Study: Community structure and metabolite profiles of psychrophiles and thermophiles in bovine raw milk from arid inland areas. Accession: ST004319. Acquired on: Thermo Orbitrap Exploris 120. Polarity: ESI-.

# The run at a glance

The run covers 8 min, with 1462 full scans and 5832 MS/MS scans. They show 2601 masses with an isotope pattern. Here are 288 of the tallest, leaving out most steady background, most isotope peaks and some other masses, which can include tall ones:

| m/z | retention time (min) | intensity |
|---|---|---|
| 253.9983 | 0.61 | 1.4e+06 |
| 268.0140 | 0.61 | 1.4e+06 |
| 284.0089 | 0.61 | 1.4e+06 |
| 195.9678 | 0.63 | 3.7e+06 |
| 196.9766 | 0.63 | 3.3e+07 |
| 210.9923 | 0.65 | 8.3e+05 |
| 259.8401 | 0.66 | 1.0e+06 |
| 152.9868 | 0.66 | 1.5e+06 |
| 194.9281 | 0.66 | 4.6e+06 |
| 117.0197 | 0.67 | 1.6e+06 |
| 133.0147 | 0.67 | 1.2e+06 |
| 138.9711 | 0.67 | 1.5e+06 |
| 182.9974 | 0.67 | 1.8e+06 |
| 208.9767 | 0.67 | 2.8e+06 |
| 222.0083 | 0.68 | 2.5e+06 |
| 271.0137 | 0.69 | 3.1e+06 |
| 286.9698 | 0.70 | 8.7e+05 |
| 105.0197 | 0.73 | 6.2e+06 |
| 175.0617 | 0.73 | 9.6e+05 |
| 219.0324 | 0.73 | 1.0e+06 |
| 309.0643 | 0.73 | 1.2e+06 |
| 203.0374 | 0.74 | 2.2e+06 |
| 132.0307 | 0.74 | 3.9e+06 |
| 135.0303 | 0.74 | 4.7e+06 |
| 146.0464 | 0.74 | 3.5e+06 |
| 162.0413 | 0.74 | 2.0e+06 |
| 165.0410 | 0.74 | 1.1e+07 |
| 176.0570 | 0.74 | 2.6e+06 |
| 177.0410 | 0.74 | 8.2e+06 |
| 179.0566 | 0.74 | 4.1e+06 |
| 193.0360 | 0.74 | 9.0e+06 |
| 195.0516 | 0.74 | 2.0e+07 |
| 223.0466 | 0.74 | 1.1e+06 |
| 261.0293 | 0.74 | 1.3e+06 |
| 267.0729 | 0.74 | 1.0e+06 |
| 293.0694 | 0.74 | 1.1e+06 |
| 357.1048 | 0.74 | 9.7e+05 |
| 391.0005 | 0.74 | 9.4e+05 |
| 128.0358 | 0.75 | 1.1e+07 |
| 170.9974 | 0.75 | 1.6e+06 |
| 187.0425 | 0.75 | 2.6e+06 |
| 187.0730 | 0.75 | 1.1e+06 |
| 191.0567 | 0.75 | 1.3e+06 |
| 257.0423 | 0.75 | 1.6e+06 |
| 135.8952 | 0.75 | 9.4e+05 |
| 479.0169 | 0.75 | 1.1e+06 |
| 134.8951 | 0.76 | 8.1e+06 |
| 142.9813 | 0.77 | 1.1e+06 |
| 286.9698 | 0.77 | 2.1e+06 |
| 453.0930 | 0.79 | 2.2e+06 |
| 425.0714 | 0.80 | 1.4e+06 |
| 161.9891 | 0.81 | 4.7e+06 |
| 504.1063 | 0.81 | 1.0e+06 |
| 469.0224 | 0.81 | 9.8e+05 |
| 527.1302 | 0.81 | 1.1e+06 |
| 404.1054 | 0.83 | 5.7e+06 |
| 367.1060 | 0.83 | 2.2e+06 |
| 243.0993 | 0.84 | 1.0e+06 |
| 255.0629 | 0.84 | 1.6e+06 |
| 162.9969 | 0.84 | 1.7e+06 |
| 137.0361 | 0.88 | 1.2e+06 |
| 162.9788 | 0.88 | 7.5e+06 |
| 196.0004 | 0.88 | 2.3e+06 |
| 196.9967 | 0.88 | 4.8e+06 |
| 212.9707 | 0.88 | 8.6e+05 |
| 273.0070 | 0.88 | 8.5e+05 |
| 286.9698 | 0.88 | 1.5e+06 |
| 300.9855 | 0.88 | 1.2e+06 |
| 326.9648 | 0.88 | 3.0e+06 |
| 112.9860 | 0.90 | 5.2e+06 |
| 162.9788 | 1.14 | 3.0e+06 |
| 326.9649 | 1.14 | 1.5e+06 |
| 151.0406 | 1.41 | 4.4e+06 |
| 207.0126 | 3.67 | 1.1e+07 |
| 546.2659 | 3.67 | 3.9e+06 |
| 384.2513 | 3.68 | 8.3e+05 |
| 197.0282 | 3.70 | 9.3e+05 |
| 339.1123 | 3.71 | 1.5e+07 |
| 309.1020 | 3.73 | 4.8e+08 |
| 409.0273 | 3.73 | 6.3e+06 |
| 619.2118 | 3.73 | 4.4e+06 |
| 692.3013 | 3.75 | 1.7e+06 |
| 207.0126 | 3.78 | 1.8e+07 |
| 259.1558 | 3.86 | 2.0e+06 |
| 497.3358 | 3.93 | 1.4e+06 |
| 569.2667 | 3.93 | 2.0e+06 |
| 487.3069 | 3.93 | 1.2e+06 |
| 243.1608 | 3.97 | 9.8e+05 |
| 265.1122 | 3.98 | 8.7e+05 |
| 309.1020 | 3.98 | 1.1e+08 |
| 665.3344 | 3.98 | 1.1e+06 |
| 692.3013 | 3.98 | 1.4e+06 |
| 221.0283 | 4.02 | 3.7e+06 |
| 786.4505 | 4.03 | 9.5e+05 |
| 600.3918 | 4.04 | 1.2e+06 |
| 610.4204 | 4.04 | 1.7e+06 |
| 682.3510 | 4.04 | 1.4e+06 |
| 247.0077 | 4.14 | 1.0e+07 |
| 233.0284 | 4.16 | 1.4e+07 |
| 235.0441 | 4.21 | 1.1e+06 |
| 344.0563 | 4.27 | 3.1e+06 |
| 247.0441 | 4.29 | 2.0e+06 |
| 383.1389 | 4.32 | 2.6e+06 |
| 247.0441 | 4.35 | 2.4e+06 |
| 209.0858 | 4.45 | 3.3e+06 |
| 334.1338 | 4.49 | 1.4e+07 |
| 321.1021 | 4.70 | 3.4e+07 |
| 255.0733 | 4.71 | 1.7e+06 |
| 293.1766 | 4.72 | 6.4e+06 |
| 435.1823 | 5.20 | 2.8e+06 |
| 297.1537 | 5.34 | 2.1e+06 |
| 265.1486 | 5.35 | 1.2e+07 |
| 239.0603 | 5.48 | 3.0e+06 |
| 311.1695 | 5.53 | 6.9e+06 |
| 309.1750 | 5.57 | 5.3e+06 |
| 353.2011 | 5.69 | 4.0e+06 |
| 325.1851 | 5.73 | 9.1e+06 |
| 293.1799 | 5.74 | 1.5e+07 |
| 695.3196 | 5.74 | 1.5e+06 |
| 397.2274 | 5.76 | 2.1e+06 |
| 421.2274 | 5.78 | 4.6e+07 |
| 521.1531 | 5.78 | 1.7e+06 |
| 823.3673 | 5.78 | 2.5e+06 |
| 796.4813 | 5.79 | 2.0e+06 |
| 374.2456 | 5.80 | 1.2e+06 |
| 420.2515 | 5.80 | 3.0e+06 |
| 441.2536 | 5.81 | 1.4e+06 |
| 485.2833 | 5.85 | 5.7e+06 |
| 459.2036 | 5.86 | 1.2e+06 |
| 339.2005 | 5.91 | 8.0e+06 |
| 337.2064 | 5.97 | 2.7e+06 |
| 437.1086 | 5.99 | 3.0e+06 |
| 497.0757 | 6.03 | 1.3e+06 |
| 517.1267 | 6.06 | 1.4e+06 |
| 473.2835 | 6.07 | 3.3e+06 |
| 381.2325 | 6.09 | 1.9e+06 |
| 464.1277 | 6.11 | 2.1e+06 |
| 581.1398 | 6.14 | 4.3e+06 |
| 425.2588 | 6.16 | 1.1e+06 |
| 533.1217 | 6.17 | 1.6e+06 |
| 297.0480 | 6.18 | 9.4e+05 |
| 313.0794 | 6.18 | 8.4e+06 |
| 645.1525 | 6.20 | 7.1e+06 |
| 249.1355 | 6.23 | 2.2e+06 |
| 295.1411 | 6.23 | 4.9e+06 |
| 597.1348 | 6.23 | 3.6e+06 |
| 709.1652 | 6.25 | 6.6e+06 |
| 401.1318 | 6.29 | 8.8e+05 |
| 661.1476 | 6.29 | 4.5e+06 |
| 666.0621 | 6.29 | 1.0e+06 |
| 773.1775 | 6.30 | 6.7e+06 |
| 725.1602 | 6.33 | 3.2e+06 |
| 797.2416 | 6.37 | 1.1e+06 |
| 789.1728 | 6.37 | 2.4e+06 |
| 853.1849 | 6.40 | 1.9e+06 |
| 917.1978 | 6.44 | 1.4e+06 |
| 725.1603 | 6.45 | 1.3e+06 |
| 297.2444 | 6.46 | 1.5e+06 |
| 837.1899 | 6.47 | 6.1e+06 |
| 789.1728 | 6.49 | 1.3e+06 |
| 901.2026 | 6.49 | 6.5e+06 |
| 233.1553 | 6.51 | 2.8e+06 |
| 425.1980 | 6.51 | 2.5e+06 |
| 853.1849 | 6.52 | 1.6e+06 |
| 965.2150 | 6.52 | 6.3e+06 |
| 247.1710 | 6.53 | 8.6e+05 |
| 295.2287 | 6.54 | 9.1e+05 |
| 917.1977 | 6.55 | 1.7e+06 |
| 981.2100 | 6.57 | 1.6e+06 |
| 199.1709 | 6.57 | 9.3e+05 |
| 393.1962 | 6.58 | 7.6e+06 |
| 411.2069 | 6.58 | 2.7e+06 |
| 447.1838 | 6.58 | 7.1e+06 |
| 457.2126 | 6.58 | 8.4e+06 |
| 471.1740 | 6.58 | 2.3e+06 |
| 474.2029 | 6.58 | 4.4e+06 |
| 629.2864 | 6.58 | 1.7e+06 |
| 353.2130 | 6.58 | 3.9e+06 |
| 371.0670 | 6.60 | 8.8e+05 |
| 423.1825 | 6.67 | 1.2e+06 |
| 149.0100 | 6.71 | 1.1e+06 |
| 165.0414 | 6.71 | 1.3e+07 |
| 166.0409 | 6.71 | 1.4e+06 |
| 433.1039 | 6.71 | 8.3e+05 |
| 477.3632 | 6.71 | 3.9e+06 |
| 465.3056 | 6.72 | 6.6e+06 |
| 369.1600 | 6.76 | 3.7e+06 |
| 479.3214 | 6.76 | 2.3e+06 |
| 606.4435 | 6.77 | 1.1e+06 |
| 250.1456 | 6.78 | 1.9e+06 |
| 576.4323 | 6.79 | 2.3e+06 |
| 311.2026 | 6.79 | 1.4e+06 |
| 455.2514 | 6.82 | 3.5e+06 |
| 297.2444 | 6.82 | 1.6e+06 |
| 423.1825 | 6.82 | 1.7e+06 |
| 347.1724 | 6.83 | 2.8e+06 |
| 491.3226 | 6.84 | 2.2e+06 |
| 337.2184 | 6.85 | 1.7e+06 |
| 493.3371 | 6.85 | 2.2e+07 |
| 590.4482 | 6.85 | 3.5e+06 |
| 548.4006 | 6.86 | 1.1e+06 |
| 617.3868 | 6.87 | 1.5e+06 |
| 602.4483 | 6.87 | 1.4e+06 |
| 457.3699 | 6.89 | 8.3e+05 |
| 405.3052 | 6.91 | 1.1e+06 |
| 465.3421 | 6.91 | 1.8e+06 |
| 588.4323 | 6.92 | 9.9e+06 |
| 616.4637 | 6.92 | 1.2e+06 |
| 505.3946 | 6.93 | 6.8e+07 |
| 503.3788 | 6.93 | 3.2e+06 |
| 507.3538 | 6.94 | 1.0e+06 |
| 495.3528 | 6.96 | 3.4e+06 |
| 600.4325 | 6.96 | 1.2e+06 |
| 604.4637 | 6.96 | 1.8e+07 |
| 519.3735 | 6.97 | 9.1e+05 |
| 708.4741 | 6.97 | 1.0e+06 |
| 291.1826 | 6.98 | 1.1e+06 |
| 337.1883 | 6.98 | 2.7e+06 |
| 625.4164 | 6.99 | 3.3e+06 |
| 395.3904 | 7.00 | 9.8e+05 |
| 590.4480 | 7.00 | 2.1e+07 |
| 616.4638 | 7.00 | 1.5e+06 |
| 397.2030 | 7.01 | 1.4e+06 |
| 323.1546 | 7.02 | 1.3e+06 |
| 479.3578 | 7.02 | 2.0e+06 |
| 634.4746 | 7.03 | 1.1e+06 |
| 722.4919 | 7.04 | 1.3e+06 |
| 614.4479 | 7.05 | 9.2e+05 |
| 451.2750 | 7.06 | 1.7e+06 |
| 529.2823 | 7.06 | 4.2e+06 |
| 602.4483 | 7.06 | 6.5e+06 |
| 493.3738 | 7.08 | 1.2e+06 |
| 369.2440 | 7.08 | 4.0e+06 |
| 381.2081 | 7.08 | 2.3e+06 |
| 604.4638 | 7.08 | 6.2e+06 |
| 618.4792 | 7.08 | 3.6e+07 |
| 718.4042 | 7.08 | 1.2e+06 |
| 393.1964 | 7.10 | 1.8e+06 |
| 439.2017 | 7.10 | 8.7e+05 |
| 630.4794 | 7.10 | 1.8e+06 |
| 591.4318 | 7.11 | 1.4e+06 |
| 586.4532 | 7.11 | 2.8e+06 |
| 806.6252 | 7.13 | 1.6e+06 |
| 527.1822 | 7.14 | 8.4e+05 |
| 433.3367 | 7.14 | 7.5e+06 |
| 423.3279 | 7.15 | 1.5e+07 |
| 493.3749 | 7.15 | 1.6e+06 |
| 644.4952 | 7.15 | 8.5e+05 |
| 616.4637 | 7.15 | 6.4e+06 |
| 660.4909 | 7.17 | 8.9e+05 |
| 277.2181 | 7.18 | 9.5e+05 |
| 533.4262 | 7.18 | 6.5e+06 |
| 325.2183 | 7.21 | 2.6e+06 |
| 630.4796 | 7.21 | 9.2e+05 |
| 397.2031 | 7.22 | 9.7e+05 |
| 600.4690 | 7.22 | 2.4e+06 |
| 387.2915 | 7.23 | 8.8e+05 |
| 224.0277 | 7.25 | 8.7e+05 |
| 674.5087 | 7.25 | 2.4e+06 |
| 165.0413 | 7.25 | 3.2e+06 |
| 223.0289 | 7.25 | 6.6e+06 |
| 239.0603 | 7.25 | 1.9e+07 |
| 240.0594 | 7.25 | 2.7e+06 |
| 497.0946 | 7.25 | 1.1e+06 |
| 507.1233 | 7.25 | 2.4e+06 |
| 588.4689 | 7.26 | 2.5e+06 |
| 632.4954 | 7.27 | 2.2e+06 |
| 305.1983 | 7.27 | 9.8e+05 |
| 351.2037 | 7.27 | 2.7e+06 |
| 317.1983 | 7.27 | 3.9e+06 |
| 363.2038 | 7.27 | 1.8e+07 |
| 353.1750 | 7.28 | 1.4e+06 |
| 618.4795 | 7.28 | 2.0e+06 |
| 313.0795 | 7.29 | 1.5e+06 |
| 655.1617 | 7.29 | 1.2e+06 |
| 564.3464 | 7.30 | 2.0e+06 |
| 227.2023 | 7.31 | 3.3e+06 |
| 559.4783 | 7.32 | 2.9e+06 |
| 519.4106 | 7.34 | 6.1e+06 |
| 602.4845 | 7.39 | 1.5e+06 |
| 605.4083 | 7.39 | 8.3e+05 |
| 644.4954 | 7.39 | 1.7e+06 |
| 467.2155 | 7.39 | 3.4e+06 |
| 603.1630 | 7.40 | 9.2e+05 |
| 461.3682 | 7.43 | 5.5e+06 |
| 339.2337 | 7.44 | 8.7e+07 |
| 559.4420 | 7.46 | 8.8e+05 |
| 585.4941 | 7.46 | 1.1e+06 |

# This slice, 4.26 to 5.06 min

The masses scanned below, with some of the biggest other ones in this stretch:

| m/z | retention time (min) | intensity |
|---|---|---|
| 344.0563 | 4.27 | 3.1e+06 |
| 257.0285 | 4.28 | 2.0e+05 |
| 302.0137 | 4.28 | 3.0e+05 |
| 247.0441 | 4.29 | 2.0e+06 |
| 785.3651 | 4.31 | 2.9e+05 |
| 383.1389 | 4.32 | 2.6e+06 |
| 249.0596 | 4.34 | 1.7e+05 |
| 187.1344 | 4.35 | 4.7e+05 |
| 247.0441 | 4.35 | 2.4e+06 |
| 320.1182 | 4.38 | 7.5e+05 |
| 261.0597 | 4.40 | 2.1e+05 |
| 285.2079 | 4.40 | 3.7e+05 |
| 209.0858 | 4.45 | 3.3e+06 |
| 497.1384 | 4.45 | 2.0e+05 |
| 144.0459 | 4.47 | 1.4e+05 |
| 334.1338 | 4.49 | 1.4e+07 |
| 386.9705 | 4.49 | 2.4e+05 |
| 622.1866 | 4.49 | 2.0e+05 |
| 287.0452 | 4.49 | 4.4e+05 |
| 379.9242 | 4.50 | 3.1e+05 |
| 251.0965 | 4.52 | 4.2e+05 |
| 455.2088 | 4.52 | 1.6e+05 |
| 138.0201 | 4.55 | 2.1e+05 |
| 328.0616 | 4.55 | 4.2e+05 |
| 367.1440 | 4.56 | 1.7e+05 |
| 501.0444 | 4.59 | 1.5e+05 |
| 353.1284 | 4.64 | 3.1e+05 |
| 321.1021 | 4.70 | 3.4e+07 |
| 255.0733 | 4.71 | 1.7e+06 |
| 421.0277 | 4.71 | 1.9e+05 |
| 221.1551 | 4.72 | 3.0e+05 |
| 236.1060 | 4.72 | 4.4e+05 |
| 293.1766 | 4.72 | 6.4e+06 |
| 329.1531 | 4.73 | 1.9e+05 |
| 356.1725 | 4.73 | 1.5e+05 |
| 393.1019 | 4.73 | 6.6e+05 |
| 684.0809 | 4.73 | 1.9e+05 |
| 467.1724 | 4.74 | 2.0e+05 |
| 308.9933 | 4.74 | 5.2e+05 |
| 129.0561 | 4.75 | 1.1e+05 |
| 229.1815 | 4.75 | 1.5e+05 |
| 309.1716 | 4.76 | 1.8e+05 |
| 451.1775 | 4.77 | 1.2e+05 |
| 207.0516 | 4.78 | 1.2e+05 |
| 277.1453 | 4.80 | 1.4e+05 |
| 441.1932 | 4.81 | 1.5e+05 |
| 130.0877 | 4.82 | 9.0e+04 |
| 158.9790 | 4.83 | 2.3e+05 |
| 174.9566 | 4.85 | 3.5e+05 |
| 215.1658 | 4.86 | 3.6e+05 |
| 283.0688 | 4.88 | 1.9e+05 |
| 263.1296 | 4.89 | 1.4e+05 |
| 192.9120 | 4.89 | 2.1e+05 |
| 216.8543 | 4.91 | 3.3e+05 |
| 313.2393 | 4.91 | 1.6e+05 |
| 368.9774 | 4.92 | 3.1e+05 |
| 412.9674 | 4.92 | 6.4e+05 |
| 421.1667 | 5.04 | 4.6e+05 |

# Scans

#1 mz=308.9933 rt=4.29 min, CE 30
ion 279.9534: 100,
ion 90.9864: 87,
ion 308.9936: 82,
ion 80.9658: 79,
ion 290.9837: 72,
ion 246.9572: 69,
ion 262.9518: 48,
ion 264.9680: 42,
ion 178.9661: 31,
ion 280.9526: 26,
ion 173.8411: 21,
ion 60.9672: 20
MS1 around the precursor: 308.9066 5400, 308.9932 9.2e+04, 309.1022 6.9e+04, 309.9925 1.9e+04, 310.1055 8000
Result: Reads as inorganic or metal-containing ion. A better scan would help confirm this.

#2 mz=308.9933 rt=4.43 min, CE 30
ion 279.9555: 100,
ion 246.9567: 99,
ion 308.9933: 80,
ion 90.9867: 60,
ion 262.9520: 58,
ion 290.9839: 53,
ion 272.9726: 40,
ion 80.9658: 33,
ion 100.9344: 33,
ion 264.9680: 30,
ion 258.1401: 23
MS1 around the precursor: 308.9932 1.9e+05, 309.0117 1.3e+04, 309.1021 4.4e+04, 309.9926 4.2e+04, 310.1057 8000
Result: Reads as inorganic or metal-containing ion.

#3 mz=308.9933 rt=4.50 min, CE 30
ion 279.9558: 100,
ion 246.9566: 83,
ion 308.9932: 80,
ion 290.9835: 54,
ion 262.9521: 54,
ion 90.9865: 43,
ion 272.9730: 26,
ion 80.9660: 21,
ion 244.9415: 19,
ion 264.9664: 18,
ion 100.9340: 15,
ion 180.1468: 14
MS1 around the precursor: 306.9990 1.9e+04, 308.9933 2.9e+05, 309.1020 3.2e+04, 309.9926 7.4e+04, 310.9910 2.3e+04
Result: Reads as inorganic or metal-containing ion.

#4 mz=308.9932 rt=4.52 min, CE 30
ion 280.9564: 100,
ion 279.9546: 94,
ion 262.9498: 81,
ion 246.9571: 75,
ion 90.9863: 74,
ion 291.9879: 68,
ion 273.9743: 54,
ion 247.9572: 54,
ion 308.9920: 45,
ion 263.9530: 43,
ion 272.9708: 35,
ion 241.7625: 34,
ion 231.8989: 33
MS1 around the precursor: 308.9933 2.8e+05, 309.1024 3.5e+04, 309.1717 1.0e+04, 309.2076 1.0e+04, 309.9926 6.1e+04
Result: Reads as inorganic or metal-containing ion.

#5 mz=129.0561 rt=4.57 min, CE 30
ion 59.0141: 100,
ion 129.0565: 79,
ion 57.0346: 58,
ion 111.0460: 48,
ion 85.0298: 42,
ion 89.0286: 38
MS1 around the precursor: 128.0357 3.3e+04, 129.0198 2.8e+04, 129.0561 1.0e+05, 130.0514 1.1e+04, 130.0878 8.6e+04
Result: Composition C6H9O3-; not identified further.
Peak formulas, by exact mass:
  57.0346 = C3H5O- (loss of C3H4O2)
  59.0141 = C2H3O2- (loss of C4H6O)
  85.0298 = C4H5O2- (loss of C2H4O)
  111.0460 = C6H7O2- (loss of H2O)
  129.0565 = precursor

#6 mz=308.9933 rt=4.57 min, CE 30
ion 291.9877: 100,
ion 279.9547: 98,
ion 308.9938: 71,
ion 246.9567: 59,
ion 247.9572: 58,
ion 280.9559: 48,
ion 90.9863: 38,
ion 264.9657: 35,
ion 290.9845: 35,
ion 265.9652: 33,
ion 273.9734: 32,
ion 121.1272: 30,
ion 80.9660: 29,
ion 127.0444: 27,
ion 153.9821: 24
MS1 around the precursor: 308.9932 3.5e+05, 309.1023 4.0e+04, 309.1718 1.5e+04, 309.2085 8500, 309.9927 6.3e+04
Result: Reads as inorganic or metal-containing ion.

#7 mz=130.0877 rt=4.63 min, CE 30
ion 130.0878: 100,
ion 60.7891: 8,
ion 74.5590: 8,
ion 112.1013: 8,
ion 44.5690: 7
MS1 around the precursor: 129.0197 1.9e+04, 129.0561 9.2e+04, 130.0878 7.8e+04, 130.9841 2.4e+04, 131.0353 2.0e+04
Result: Composition C6H12NO2-; not identified further. A better scan would help confirm this.

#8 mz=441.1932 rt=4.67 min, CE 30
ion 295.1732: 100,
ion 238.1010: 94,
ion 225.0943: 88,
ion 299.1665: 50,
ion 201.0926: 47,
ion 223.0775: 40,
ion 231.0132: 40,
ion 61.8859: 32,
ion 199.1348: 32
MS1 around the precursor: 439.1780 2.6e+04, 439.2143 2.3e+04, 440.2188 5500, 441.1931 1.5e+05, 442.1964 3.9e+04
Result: Composition C25H29O7-; not identified further. A better scan would help confirm this.
Peak formulas, by exact mass:
  199.1348 = C11H19O3-
  201.0926 = C13H13O2-
  223.0775 = C15H11O2-
  238.1010 = C16H14O2-•
  299.1665 = C19H23O3- (loss of C6H6O4)
Possible structures for C25H30O7 [M-H]- (probability):
  C=C1C2(C)CC3=C(C)C4(C=CC(=O)OC4(C)C)CCC3(C)C13C(=O)OC(C)C3(O)C(=O)O2 (10%)
  other (90%)

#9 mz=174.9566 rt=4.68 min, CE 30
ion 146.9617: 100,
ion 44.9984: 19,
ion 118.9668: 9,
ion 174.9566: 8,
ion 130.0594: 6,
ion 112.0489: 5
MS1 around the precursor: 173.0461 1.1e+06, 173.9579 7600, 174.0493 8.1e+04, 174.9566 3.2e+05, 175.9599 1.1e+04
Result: Reads as inorganic or metal-containing ion.

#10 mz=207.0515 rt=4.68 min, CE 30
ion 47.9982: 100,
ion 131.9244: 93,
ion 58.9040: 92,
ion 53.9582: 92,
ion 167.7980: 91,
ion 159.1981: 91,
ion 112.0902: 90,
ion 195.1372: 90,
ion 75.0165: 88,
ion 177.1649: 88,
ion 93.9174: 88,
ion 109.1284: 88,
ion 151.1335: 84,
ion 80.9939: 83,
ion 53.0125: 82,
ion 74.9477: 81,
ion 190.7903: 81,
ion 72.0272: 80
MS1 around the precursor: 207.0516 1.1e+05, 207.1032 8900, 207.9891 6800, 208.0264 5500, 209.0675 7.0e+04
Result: Composition C7H11O7-; not identified further. A better scan would help confirm this. Some main peaks are unassigned, so the spectrum may be mixed.

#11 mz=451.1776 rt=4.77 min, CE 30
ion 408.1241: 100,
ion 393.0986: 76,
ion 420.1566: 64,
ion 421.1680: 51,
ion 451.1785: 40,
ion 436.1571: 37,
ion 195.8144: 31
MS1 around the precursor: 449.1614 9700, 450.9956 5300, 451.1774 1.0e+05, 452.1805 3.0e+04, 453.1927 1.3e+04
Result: Likely formula C26H28O7 ([M-H]-, ion C26H27O7-).
Peak formulas, by exact mass:
  393.0986 = C22H17O7- (loss of C4H10)
  408.1241 = C23H20O7-•
  421.1680 = C25H25O6- (loss of CH2O)
  451.1785 = precursor

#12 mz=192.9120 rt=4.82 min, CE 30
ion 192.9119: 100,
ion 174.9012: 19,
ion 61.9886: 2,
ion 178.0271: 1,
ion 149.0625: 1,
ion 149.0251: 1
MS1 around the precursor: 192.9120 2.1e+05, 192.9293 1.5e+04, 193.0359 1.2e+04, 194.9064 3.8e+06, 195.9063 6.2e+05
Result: Reads as inorganic or metal-containing ion.

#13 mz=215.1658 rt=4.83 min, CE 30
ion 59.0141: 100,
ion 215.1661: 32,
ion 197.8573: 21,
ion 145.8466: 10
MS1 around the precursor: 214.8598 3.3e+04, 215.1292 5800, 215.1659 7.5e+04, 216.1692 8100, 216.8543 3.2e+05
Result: Likely formula C12H24O3 ([M-H]-, ion C12H23O3-).
Peak formulas, by exact mass:
  59.0141 = C2H3O2- (loss of C10H20O)
  215.1661 = precursor
Possible structures for C12H24O3 [M-H]- (probability):
  3-hydroxylauric acid, CCCCCCCCCC(O)CC(=O)O (49%)
  other (51%)

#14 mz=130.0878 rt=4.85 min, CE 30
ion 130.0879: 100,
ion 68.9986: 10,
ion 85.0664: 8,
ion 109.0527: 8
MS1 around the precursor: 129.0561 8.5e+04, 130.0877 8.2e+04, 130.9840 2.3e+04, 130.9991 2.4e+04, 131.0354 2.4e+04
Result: Likely formula C6H13NO2 ([M-H]-, ion C6H12NO2-).
Peak formulas, by exact mass:
  68.9986 = C3HO2-
  85.0664 = C5H9O- (loss of CH3NO)
  130.0879 = precursor

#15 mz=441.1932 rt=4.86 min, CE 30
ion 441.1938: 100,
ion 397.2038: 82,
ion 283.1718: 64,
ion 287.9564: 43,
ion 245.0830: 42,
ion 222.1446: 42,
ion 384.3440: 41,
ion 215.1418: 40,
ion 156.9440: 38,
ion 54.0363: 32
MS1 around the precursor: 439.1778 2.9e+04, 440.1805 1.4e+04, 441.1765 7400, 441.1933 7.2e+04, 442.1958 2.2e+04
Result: Ion formula probably C25H29O7-.

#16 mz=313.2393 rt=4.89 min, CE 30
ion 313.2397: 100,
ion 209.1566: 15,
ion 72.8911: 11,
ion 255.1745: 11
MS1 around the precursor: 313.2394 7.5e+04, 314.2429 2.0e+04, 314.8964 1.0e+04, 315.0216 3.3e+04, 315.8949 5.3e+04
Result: Composition C18H33O4-; not identified further. A better scan would help confirm this.

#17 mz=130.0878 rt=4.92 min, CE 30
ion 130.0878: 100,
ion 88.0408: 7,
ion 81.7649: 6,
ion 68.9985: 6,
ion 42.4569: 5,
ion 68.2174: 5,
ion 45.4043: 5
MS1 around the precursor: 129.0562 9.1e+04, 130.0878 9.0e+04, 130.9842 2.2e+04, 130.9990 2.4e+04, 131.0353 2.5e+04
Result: Composition C6H12NO2-; not identified further. A better scan would help confirm this.

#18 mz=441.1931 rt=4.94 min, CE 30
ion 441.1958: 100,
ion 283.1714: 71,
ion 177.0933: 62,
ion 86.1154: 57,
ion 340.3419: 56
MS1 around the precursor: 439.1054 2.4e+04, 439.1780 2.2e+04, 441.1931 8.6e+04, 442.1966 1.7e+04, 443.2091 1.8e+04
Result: Ion formula probably C25H29O7-.
Peak formulas, by exact mass:
  177.0933 = C11H13O2-
  283.1714 = C19H23O2- (loss of C6H6O5)
  441.1958 = precursor

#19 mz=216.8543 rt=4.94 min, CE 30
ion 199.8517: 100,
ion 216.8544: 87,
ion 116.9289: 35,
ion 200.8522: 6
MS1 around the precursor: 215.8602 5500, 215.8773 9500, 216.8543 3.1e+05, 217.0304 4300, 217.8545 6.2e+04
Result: Reads as inorganic or metal-containing ion.

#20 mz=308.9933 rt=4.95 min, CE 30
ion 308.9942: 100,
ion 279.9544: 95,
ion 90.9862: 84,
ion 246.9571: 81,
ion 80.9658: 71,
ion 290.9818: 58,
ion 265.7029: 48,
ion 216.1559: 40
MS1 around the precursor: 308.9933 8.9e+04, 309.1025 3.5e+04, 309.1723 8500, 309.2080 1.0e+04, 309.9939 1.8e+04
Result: Reads as inorganic or metal-containing ion. A better scan would help confirm this.

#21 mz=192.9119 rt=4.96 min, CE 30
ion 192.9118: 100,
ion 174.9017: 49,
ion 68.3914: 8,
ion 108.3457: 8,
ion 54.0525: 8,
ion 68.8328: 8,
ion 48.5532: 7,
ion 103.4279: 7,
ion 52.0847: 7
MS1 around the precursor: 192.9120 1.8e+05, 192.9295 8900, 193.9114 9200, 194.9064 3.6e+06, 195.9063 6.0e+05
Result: Reads as inorganic or metal-containing ion. A better scan would help confirm this.

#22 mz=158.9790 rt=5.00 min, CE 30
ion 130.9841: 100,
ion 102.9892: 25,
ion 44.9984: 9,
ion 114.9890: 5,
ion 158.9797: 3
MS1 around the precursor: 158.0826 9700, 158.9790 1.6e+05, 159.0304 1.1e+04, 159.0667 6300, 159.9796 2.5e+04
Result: Likely magnesium adduct ion: MgC3H3O6-.

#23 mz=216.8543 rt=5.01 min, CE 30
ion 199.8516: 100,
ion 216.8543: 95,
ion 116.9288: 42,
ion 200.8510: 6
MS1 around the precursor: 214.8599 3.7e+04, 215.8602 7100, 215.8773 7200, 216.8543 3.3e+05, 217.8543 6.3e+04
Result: Reads as inorganic or metal-containing ion.

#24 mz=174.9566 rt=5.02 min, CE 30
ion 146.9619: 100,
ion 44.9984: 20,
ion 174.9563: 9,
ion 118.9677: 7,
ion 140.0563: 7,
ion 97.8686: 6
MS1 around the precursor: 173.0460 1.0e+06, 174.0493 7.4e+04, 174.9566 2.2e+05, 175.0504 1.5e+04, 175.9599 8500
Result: Reads as inorganic or metal-containing ion. A better scan would help confirm this.

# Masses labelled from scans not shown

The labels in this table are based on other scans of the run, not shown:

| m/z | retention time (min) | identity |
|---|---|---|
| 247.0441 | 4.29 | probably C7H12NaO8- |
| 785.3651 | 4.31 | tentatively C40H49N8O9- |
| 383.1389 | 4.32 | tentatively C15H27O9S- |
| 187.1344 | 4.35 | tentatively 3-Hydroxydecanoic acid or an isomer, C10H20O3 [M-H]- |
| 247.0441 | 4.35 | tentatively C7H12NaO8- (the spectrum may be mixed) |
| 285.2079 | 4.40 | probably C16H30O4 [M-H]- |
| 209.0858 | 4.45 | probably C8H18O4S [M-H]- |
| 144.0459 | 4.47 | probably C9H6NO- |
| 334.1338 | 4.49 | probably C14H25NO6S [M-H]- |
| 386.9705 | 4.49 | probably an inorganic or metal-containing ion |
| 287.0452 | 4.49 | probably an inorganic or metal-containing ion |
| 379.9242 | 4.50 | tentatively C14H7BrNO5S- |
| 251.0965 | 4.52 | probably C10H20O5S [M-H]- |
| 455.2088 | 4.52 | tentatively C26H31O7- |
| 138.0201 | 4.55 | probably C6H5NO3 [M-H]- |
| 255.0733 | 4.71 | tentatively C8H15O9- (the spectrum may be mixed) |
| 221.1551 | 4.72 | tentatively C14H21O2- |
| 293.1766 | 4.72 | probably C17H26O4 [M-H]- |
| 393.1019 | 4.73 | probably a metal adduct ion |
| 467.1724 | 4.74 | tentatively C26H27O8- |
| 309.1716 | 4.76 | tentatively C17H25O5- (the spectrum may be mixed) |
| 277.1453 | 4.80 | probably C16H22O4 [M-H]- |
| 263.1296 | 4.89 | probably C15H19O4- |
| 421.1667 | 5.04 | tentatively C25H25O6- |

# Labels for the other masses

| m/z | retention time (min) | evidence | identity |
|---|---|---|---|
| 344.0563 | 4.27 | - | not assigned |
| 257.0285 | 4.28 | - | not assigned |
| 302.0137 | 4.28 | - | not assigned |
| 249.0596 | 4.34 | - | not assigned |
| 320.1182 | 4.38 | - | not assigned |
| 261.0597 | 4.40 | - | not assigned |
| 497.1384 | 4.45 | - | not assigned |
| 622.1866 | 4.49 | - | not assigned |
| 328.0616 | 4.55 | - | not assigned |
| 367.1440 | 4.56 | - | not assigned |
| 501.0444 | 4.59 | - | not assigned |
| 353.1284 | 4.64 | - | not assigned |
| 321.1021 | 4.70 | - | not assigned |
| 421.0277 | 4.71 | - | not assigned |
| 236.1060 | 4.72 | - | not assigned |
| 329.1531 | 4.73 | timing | probably [M+Cl]- of the molecule that gives 293.1766 (C17H26O4) |
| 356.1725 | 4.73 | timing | probably [M+NO3]- of the molecule that gives 293.1766 (C17H26O4) |
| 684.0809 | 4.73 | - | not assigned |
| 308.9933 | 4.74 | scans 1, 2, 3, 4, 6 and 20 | probably an inorganic or metal-containing ion |
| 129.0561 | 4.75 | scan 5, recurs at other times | C6H9O3- (perhaps background, or a peak's tail) |
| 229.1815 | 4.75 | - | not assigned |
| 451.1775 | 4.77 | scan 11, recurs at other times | probably C26H28O7 [M-H]- (perhaps background, or a peak's tail) |
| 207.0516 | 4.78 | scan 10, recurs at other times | probably C7H11O7- (the spectrum may be mixed) (perhaps background, or a peak's tail) |
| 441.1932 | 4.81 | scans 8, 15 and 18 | probably C25H29O7- |
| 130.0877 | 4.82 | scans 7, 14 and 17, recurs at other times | probably C6H13NO2 [M-H]- (perhaps background, or a peak's tail) |
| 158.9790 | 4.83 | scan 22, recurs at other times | probably a magnesium adduct ion (perhaps background, or a peak's tail) |
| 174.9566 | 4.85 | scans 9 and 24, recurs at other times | probably an inorganic or metal-containing ion (perhaps background, or a peak's tail) |
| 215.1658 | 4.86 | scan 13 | probably C12H24O3 [M-H]- |
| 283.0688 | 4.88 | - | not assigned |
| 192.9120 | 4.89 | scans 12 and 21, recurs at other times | probably an inorganic or metal-containing ion (perhaps background, or a peak's tail) |
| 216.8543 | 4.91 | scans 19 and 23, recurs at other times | probably an inorganic or metal-containing ion (perhaps background, or a peak's tail) |
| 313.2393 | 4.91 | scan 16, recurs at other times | probably C18H33O4- (perhaps background, or a peak's tail) |
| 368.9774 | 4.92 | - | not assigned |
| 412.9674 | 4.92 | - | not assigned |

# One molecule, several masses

- At 4.72 min, 3 masses probably come from one molecule, C17H26O4: 293.1766 [M-H]-, 329.1531 [M+Cl]- and 356.1725 [M+NO3]-.